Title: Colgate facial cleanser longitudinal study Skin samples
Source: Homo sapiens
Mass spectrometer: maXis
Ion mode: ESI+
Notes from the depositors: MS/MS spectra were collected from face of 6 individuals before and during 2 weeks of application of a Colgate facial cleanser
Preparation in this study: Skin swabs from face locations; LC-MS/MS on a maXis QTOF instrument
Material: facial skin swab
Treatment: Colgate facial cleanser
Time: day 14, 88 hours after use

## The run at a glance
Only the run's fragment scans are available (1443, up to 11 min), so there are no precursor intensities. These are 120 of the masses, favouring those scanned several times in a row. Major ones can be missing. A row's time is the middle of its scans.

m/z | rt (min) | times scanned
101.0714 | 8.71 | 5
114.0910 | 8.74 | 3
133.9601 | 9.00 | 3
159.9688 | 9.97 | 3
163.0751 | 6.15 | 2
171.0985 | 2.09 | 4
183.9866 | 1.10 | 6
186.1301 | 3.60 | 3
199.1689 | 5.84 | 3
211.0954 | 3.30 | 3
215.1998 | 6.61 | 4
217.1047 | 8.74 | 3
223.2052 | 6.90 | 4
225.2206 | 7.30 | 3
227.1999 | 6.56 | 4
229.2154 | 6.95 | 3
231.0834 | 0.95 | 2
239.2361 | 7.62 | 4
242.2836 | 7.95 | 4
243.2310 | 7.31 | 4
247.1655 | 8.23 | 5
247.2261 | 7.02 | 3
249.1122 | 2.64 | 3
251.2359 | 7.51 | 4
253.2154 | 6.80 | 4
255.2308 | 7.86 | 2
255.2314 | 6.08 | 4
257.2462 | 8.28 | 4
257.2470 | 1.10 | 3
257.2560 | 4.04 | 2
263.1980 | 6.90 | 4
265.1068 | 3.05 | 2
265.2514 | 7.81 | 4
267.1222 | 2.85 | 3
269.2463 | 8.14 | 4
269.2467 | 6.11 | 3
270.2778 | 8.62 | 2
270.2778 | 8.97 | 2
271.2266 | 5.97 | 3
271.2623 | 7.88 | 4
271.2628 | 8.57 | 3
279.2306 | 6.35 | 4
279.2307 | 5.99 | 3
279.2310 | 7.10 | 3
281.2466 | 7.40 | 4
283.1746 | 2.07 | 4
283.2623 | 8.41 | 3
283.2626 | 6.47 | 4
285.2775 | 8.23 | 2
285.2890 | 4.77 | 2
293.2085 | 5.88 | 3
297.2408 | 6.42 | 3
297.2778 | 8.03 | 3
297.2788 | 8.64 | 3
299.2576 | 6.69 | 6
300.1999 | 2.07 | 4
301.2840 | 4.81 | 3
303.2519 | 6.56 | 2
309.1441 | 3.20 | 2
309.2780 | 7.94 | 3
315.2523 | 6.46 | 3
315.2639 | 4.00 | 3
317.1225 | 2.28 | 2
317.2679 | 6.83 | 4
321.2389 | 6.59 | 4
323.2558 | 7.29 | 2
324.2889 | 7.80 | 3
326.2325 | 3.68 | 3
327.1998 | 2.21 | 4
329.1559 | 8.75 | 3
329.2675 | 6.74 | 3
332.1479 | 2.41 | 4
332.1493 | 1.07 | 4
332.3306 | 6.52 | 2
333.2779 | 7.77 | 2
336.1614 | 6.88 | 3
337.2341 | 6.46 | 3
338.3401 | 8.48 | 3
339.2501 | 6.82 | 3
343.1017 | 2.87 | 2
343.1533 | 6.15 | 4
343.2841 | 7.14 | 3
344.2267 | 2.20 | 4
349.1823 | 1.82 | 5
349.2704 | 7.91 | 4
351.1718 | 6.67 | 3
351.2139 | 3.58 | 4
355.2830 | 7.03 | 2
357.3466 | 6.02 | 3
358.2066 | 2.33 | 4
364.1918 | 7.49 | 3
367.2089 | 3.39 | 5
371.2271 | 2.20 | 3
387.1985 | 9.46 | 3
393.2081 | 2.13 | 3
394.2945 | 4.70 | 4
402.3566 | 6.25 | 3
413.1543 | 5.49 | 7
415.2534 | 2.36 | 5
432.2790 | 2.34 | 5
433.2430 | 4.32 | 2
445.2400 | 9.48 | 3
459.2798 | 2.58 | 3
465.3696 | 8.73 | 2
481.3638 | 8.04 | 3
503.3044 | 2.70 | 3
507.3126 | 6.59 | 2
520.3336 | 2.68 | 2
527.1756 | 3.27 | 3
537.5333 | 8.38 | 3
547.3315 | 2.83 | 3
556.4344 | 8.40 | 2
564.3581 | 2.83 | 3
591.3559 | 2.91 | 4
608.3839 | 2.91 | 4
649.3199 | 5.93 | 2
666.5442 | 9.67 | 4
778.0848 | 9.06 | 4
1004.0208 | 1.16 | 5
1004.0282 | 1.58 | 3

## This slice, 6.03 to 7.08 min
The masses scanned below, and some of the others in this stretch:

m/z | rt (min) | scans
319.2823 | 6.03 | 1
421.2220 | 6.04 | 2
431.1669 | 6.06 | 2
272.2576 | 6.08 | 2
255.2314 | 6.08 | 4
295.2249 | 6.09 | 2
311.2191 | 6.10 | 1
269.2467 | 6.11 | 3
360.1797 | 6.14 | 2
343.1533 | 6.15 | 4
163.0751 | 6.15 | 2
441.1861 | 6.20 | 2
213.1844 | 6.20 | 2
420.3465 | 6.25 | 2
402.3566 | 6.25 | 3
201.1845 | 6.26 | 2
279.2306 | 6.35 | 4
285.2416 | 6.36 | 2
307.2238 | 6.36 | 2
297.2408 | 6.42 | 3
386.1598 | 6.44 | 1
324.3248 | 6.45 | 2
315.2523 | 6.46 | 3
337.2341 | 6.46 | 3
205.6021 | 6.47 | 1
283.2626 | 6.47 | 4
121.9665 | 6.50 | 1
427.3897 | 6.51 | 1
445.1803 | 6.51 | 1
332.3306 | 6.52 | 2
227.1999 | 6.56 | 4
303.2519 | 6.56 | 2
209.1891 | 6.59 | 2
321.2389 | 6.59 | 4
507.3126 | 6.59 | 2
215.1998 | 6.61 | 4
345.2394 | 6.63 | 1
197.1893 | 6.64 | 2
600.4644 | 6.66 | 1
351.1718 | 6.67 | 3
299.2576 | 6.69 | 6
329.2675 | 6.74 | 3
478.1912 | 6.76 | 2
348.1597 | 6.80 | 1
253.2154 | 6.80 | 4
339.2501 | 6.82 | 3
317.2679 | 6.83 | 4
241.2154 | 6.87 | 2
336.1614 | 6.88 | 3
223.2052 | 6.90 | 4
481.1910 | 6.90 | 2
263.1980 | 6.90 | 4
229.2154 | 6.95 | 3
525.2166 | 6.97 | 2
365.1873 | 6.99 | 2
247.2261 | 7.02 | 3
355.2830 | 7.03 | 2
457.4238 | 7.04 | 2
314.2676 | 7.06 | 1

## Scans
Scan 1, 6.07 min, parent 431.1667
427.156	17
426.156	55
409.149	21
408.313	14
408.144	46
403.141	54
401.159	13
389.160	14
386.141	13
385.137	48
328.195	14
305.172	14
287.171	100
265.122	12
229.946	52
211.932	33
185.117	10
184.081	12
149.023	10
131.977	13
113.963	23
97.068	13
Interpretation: Mass differences fit CH2O to 401.159. No formula scored well. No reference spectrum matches.

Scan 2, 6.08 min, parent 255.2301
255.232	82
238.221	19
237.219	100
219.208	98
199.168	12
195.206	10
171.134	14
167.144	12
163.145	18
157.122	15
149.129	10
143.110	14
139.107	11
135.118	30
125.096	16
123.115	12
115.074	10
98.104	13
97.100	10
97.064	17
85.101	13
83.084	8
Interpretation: Ion formula C16H31O2+; adduct and structure open. Estimated probability 0.98.
Ranked candidates for C16H30O2 [M+H]+: 5-hexadecanolide, CCCCCCCCCCCC1CCCC(=O)O1 18%; 5-Dodecyldihydro-2(3H)-furanone, CCCCCCCCCCCCC1CCC(=O)O1 5%; 6-(8-methyldecyl)oxan-2-one, CCC(C)CCCCCCCC1CCCC(=O)O1 3%; something else 74%
Annotated peaks: 255.232 C16H31O2+ (precursor); 237.219 C16H29O+ (H2O lost); 199.168 C12H23O2+ (C4H8 lost); 167.144 C11H19O+ (C5H12O lost); 157.122 C9H17O2+ (C7H14 lost); 135.118 C10H15+; 125.096 C8H13O+ (C8H18O lost); 97.100 C7H13+ (C9H18O2 lost); 97.064 C6H9O+ (C10H22O lost); 85.101 C6H13+ (C10H18O2 lost); 83.084 C6H11+ (C10H20O2 lost)

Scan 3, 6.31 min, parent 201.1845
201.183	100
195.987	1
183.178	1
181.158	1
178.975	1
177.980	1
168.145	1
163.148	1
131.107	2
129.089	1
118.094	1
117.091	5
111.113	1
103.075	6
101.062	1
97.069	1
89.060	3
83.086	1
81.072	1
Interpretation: Ion C12H25O2+, likely [M+H]+ of C12H24O2; structure open. Estimated probability 0.90. Likely class: Fatty Acyls.
Annotated peaks: 201.183 C12H25O2+ (precursor); 131.107 C7H15O2+ (C5H10 lost); 117.091 C6H13O2+ (C6H12 lost); 103.075 C5H11O2+ (C7H14 lost); 83.086 C6H11+ (C6H14O2 lost)

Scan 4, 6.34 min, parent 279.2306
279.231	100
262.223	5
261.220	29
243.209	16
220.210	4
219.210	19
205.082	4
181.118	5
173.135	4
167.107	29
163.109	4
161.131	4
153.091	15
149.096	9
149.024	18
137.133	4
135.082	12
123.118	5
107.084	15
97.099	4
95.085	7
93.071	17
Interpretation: Ion formula C18H31O2+; adduct and structure open. Estimated probability 1.00. Likely class: Fatty Acyls.
Annotated peaks: 279.231 C18H31O2+ (precursor); 261.220 C18H29O+ (H2O lost); 243.209 C18H27+ (2 H2O lost); 219.210 C16H27+ (C2H4O2 lost); 167.107 C10H15O2+ (C8H16 lost); 153.091 C9H13O2+ (C9H18 lost); 149.096 C10H13O+ (C8H18O lost); 137.133 C10H17+ (C8H14O2 lost); 123.118 C9H15+ (C9H16O2 lost); 107.084 C8H11+ (C10H20O2 lost); 95.085 C7H11+ (C11H20O2 lost); 93.071 C7H9+ (C11H22O2 lost)

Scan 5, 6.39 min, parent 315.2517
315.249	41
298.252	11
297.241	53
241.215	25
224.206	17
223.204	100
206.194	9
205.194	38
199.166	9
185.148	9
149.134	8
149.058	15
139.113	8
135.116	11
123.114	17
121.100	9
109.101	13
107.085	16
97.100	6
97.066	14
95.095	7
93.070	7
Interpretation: Ion C18H35O4+, likely [M+H]+ of C18H34O4; structure open. Estimated probability 0.92. Likely class: Glycerolipids.
Annotated peaks: 315.249 C18H35O4+ (precursor); 297.241 C18H33O3+ (H2O lost); 241.215 C15H29O2+ (C3H6O2 lost); 223.204 C15H27O+ (C3H8O3 lost); 205.194 C15H25+; 135.116 C10H15+; 121.100 C9H13+; 109.101 C8H13+; 107.085 C8H11+; 97.100 C7H13+; 97.066 C6H9O+; 93.070 C7H9+

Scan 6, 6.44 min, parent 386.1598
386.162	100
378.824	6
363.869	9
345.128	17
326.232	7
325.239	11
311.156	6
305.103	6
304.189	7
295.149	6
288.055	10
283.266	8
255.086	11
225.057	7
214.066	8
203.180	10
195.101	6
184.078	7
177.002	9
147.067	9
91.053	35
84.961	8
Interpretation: Best ion formula, uncertain: C22H20N5O2+. This scan alone may not settle the call.

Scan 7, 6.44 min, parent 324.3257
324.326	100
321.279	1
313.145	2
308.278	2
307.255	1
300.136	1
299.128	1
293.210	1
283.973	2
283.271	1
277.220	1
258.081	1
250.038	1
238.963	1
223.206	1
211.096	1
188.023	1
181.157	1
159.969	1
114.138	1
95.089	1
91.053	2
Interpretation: Best ion formula, uncertain: C21H42NO+. This scan alone may not settle the call.

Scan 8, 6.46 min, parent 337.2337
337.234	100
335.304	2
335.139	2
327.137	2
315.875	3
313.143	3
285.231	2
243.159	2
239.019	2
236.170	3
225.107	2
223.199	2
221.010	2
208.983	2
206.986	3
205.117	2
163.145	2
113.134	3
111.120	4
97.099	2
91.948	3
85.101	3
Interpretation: Comes out with scan 5, and together they fit one molecule, C18H34O4, as [M+H]+ there and [M+Na]+ here. Going by this scan only: Best ion formula, uncertain: C20H33O4+. This scan alone may not settle the call.

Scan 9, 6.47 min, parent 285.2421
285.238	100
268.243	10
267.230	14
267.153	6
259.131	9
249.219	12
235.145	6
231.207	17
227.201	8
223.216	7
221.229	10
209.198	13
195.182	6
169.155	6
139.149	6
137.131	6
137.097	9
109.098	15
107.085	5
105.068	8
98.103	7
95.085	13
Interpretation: Mass differences fit H2O to 267.230. Low-mass fragments fit 139.149 C10H19+, 95.085 C7H11+. No formula scored well. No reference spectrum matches.

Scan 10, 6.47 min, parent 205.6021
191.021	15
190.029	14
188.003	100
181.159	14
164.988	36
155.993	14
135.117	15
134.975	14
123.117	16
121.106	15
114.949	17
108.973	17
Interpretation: No formula scored well. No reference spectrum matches.

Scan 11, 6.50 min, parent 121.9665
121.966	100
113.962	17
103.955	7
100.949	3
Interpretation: Reads as inorganic or metal-containing ion. Estimated probability 0.80.

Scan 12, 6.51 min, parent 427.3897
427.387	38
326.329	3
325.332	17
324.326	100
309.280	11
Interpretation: Tentatively carboxymethyl-dimethyl-[3-(octadecanoylamino)propyl]azanium, CCCCCCCCCCCCCCCCCC(=O)NCCC[N+](C)(C)CC(=O)[O-] or a related isomer (C25H50N2O3, [M+H]+). Estimated probability 0.68.
Annotated peaks: 427.387 C25H51N2O3+ (precursor); 324.326 C21H42NO+ (C4H9NO2 lost); 309.280 C20H37O2+ (C5H14N2O lost)

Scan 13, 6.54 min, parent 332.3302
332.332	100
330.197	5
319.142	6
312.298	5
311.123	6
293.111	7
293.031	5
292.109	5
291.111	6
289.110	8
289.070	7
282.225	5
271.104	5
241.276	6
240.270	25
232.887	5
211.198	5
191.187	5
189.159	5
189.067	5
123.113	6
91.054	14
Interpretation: Tentatively Benzyl-dimethyl-tetradecylammonium, CCCCCCCCCCCCCC[N+](C)(C)Cc1ccccc1 or a related isomer (C23H42N, [M]+).

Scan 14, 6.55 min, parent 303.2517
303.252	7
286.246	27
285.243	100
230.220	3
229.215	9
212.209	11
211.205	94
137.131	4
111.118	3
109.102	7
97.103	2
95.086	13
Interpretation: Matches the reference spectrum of MG 14:0: C17H34O4, ion [M+H]+. Branching and the place of the chain on the backbone are not determined. (monoacylglycerol).
Annotated peaks: 303.252 C17H35O4+ (precursor); 285.243 C17H33O3+ (H2O lost); 229.215 C14H29O2+ (C3H6O2 lost); 211.205 C14H27O+ (C3H8O3 lost); 137.131 C10H17+; 111.118 C8H15+ (C9H20O4 lost); 109.102 C8H13+; 95.086 C7H11+

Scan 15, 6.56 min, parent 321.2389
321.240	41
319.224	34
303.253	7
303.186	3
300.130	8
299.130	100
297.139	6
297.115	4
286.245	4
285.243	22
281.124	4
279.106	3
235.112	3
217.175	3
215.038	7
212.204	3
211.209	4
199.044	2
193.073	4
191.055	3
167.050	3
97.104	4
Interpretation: Best ion formula, uncertain: C20H33O3+. This scan alone may not settle the call.

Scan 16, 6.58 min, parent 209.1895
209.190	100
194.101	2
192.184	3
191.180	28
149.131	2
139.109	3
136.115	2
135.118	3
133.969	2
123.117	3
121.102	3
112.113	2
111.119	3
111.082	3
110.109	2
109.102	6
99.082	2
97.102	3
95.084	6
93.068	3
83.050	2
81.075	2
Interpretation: Ion C14H25O+, likely [M+H-H2O]+ of C14H26O2; structure open. This scan alone may not settle the call. Estimated probability 0.74.
Annotated peaks: 209.190 C14H25O+ (precursor); 191.180 C14H23+ (H2O lost); 149.131 C11H17+ (C3H8O lost); 123.117 C9H15+ (C5H10O lost); 121.102 C9H13+ (C5H12O lost); 109.102 C8H13+ (C6H12O lost); 97.102 C7H13+ (C7H12O lost); 83.050 C5H7O+ (C9H18 lost)

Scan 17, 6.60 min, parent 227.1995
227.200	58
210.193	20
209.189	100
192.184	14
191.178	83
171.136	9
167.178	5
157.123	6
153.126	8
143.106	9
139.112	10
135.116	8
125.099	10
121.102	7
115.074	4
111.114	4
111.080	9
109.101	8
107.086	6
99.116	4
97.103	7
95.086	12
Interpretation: Tentatively delta-Tetradecalactone, CCCCCCCCCC1CCCC(=O)O1 or a related isomer (C14H26O2, [M+H]+). Estimated probability 0.51. Likely class: Lactones.
Ranked candidates for C14H26O2 [M+H]+: delta-Tetradecalactone, CCCCCCCCCC1CCCC(=O)O1 36%; gamma-Tetradecalactone, CCCCCCCCCCC1CCC(=O)O1 7%; 8-heptyloxocan-2-one, CCCCCCCC1CCCCCC(=O)O1 4%; something else 53%
Annotated peaks: 227.200 C14H27O2+ (precursor); 209.189 C14H25O+ (H2O lost); 191.178 C14H23+ (2 H2O lost); 167.178 C12H23+ (C2H4O2 lost); 157.123 C9H17O2+ (C5H10 lost); 153.126 C10H17O+ (C4H10O lost); 143.106 C8H15O2+ (C6H12 lost); 139.112 C9H15O+ (C5H12O lost); 121.102 C9H13+; 115.074 C6H11O2+ (C8H16 lost); 111.080 C7H11O+ (C7H16O lost); 109.101 C8H13+ (C6H14O2 lost); 107.086 C8H11+; 95.086 C7H11+ (C7H16O2 lost)

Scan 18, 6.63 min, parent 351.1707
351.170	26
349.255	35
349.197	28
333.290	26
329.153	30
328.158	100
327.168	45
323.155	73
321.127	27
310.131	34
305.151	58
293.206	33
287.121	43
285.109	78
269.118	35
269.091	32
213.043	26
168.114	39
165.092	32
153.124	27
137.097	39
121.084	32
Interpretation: Low-mass fragments fit 137.097 C9H13O+, 121.084 C5H13O3+. No formula scored well. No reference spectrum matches.

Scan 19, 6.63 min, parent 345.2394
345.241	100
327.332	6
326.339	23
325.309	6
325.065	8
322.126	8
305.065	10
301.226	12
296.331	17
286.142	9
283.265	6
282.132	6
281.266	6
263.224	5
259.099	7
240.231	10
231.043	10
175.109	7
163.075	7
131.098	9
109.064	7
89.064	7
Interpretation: Best ion formula, uncertain: C22H33O3+. This scan alone may not settle the call.

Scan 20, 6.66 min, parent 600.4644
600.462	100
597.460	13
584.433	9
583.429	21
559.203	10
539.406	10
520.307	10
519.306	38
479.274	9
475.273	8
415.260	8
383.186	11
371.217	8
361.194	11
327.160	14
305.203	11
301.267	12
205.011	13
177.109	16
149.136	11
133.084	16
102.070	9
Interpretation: Best ion formula, uncertain: C30H66NO10+.

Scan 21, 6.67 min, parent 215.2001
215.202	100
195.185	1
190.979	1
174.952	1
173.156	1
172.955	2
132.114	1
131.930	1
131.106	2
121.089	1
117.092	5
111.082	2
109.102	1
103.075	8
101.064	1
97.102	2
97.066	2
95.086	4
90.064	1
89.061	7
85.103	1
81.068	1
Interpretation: Ion C13H27O2+, likely [M+H]+ of C13H26O2; structure open. Estimated probability 0.88. Likely class: Fatty Acyls.
Ranked candidates for C13H26O2 [M+H]+: Methyl laurate, CCCCCCCCCCCC(=O)OC 19%; something else 81%
Annotated peaks: 215.202 C13H27O2+ (precursor); 131.106 C7H15O2+ (C6H12 lost); 117.092 C6H13O2+ (C7H14 lost); 111.082 C7H11O+; 109.102 C8H13+; 103.075 C5H11O2+ (C8H16 lost); 97.102 C7H13+ (C6H14O2 lost); 95.086 C7H11+

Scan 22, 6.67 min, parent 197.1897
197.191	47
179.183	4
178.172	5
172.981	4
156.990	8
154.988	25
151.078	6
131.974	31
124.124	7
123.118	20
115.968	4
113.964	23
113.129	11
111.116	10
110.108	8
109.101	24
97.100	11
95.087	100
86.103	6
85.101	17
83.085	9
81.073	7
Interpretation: Ion formula C13H25O+; adduct and structure open. This scan alone may not settle the call.

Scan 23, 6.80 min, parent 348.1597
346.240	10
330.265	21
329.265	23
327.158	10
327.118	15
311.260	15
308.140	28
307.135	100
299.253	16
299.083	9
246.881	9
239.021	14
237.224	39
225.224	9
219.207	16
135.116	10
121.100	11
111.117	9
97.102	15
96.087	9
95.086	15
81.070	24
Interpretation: Low-mass fragments fit 111.117 C8H15+, 95.086 C7H11+, 81.070 C6H9+. No formula scored well. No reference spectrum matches.

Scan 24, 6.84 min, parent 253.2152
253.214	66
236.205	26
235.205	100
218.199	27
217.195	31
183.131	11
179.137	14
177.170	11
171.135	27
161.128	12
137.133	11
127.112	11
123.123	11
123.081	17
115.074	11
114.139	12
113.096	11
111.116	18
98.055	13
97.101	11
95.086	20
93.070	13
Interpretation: Ion formula C16H29O2+; adduct and structure open. Estimated probability 0.96.
Annotated peaks: 253.214 C16H29O2+ (precursor); 235.205 C16H27O+ (H2O lost); 217.195 C16H25+ (2 H2O lost); 137.133 C10H17+ (C6H12O2 lost); 127.112 C8H15O+ (C8H14O lost); 123.081 C8H11O+ (C8H18O lost); 115.074 C6H11O2+ (C10H18 lost); 113.096 C7H13O+ (C9H16O lost); 111.116 C8H15+ (C8H14O2 lost); 97.101 C7H13+ (C9H16O2 lost); 95.086 C7H11+ (C9H18O2 lost); 93.070 C7H9+ (C9H20O2 lost)

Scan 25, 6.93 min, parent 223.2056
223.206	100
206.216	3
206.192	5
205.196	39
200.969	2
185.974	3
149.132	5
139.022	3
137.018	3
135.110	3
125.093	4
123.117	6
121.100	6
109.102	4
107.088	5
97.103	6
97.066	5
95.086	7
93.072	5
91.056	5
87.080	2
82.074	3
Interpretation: Ion formula C15H27O+; adduct and structure open. Estimated probability 1.00.
Annotated peaks: 223.206 C15H27O+ (precursor); 205.196 C15H25+ (H2O lost); 149.132 C11H17+ (C4H10O lost); 123.117 C9H15+ (C6H12O lost); 121.100 C9H13+ (C6H14O lost); 109.102 C8H13+ (C7H14O lost); 95.086 C7H11+ (C8H16O lost); 87.080 C5H11O+ (C10H16 lost)

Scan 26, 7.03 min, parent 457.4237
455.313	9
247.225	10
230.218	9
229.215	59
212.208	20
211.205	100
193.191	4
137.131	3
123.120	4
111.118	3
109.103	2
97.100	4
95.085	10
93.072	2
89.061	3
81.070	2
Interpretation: Ion formula C28H57O4+; adduct and structure open. Estimated probability 0.99.
Annotated peaks: 247.225 C14H31O3+; 229.215 C14H29O2+; 211.205 C14H27O+; 95.085 C7H11+

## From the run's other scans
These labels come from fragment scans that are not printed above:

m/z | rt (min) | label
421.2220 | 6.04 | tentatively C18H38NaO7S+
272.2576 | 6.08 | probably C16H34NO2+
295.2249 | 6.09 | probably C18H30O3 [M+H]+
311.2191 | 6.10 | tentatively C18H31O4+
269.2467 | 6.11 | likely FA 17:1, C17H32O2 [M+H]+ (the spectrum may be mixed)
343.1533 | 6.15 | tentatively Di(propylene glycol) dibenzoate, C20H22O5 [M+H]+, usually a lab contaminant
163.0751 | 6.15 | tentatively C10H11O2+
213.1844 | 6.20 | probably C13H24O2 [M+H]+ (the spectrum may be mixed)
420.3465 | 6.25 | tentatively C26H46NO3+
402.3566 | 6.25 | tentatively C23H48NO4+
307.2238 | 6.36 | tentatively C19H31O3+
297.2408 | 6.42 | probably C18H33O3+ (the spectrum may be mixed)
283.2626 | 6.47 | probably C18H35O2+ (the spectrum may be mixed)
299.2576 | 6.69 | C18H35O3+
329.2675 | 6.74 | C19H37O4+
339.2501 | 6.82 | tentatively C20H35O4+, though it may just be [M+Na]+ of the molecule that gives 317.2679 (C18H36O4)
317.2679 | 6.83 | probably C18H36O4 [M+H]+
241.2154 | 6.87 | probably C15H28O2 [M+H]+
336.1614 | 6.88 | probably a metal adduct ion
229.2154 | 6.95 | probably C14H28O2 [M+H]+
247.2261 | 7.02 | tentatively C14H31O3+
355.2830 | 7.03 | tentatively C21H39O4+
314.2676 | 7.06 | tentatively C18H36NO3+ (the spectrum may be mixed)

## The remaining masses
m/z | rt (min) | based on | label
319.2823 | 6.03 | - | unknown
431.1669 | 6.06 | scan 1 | unknown
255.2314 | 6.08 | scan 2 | C16H31O2+
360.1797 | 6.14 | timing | probably [M+NH4]+ of the molecule that gives 343.1533 (tentatively Di(propylene glycol) dibenzoate), usually a lab contaminant
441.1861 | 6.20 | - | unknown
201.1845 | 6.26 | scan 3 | probably C12H24O2 [M+H]+
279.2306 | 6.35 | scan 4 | C18H31O2+
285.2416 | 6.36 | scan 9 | unknown
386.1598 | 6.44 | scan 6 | tentatively C22H20N5O2+
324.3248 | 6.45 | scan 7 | tentatively C21H42NO+
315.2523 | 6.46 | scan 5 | probably C18H34O4 [M+H]+
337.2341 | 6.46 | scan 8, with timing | tentatively C20H33O4+, though it may just be [M+Na]+ of the molecule that gives 315.2523 (C18H34O4)
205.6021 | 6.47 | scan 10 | unknown
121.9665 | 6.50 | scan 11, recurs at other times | probably an inorganic or metal-containing ion (perhaps background, or a peak's tail)
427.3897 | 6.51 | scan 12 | tentatively carboxymethyl-dimethyl-[3-(octadecanoylamino)propyl]azanium or an isomer, C25H50N2O3 [M+H]+, usually a lab contaminant
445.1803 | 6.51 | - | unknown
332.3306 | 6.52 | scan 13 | tentatively Benzyl-dimethyl-tetradecylammonium or an isomer, C23H42N [M]+, usually a lab contaminant
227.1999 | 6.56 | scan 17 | tentatively delta-Tetradecalactone or an isomer, C14H26O2 [M+H]+
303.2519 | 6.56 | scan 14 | putatively MG 14:0, C17H34O4 [M+H]+
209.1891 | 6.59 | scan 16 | probably C14H26O2 [M+H-H2O]+
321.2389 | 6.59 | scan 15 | tentatively C20H33O3+
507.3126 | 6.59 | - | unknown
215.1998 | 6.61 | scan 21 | probably C13H26O2 [M+H]+
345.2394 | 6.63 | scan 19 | tentatively C22H33O3+
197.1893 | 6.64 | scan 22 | probably C13H25O+
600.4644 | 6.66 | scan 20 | tentatively C30H66NO10+
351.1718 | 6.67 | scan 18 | unknown
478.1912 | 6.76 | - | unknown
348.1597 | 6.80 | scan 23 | unknown
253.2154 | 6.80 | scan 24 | C16H29O2+
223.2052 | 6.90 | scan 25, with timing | probably [M+H-H2O]+ of the molecule that gives 241.2154 (C15H28O2)
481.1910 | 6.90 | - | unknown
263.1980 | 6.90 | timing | probably [M+Na]+ of the molecule that gives 241.2154 (C15H28O2)
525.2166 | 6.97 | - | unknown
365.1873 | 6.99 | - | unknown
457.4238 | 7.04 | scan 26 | C28H57O4+

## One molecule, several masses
- At 6.15 min, 2 masses probably come from one molecule, tentatively Di(propylene glycol) dibenzoate (C20H22O5), usually a lab contaminant: 343.1533 [M+H]+ and 360.1797 [M+NH4]+.
- At 6.87 min, 3 masses probably come from one molecule, C15H28O2: 241.2154 [M+H]+, 263.1980 [M+Na]+ and 223.2052 [M+H-H2O]+.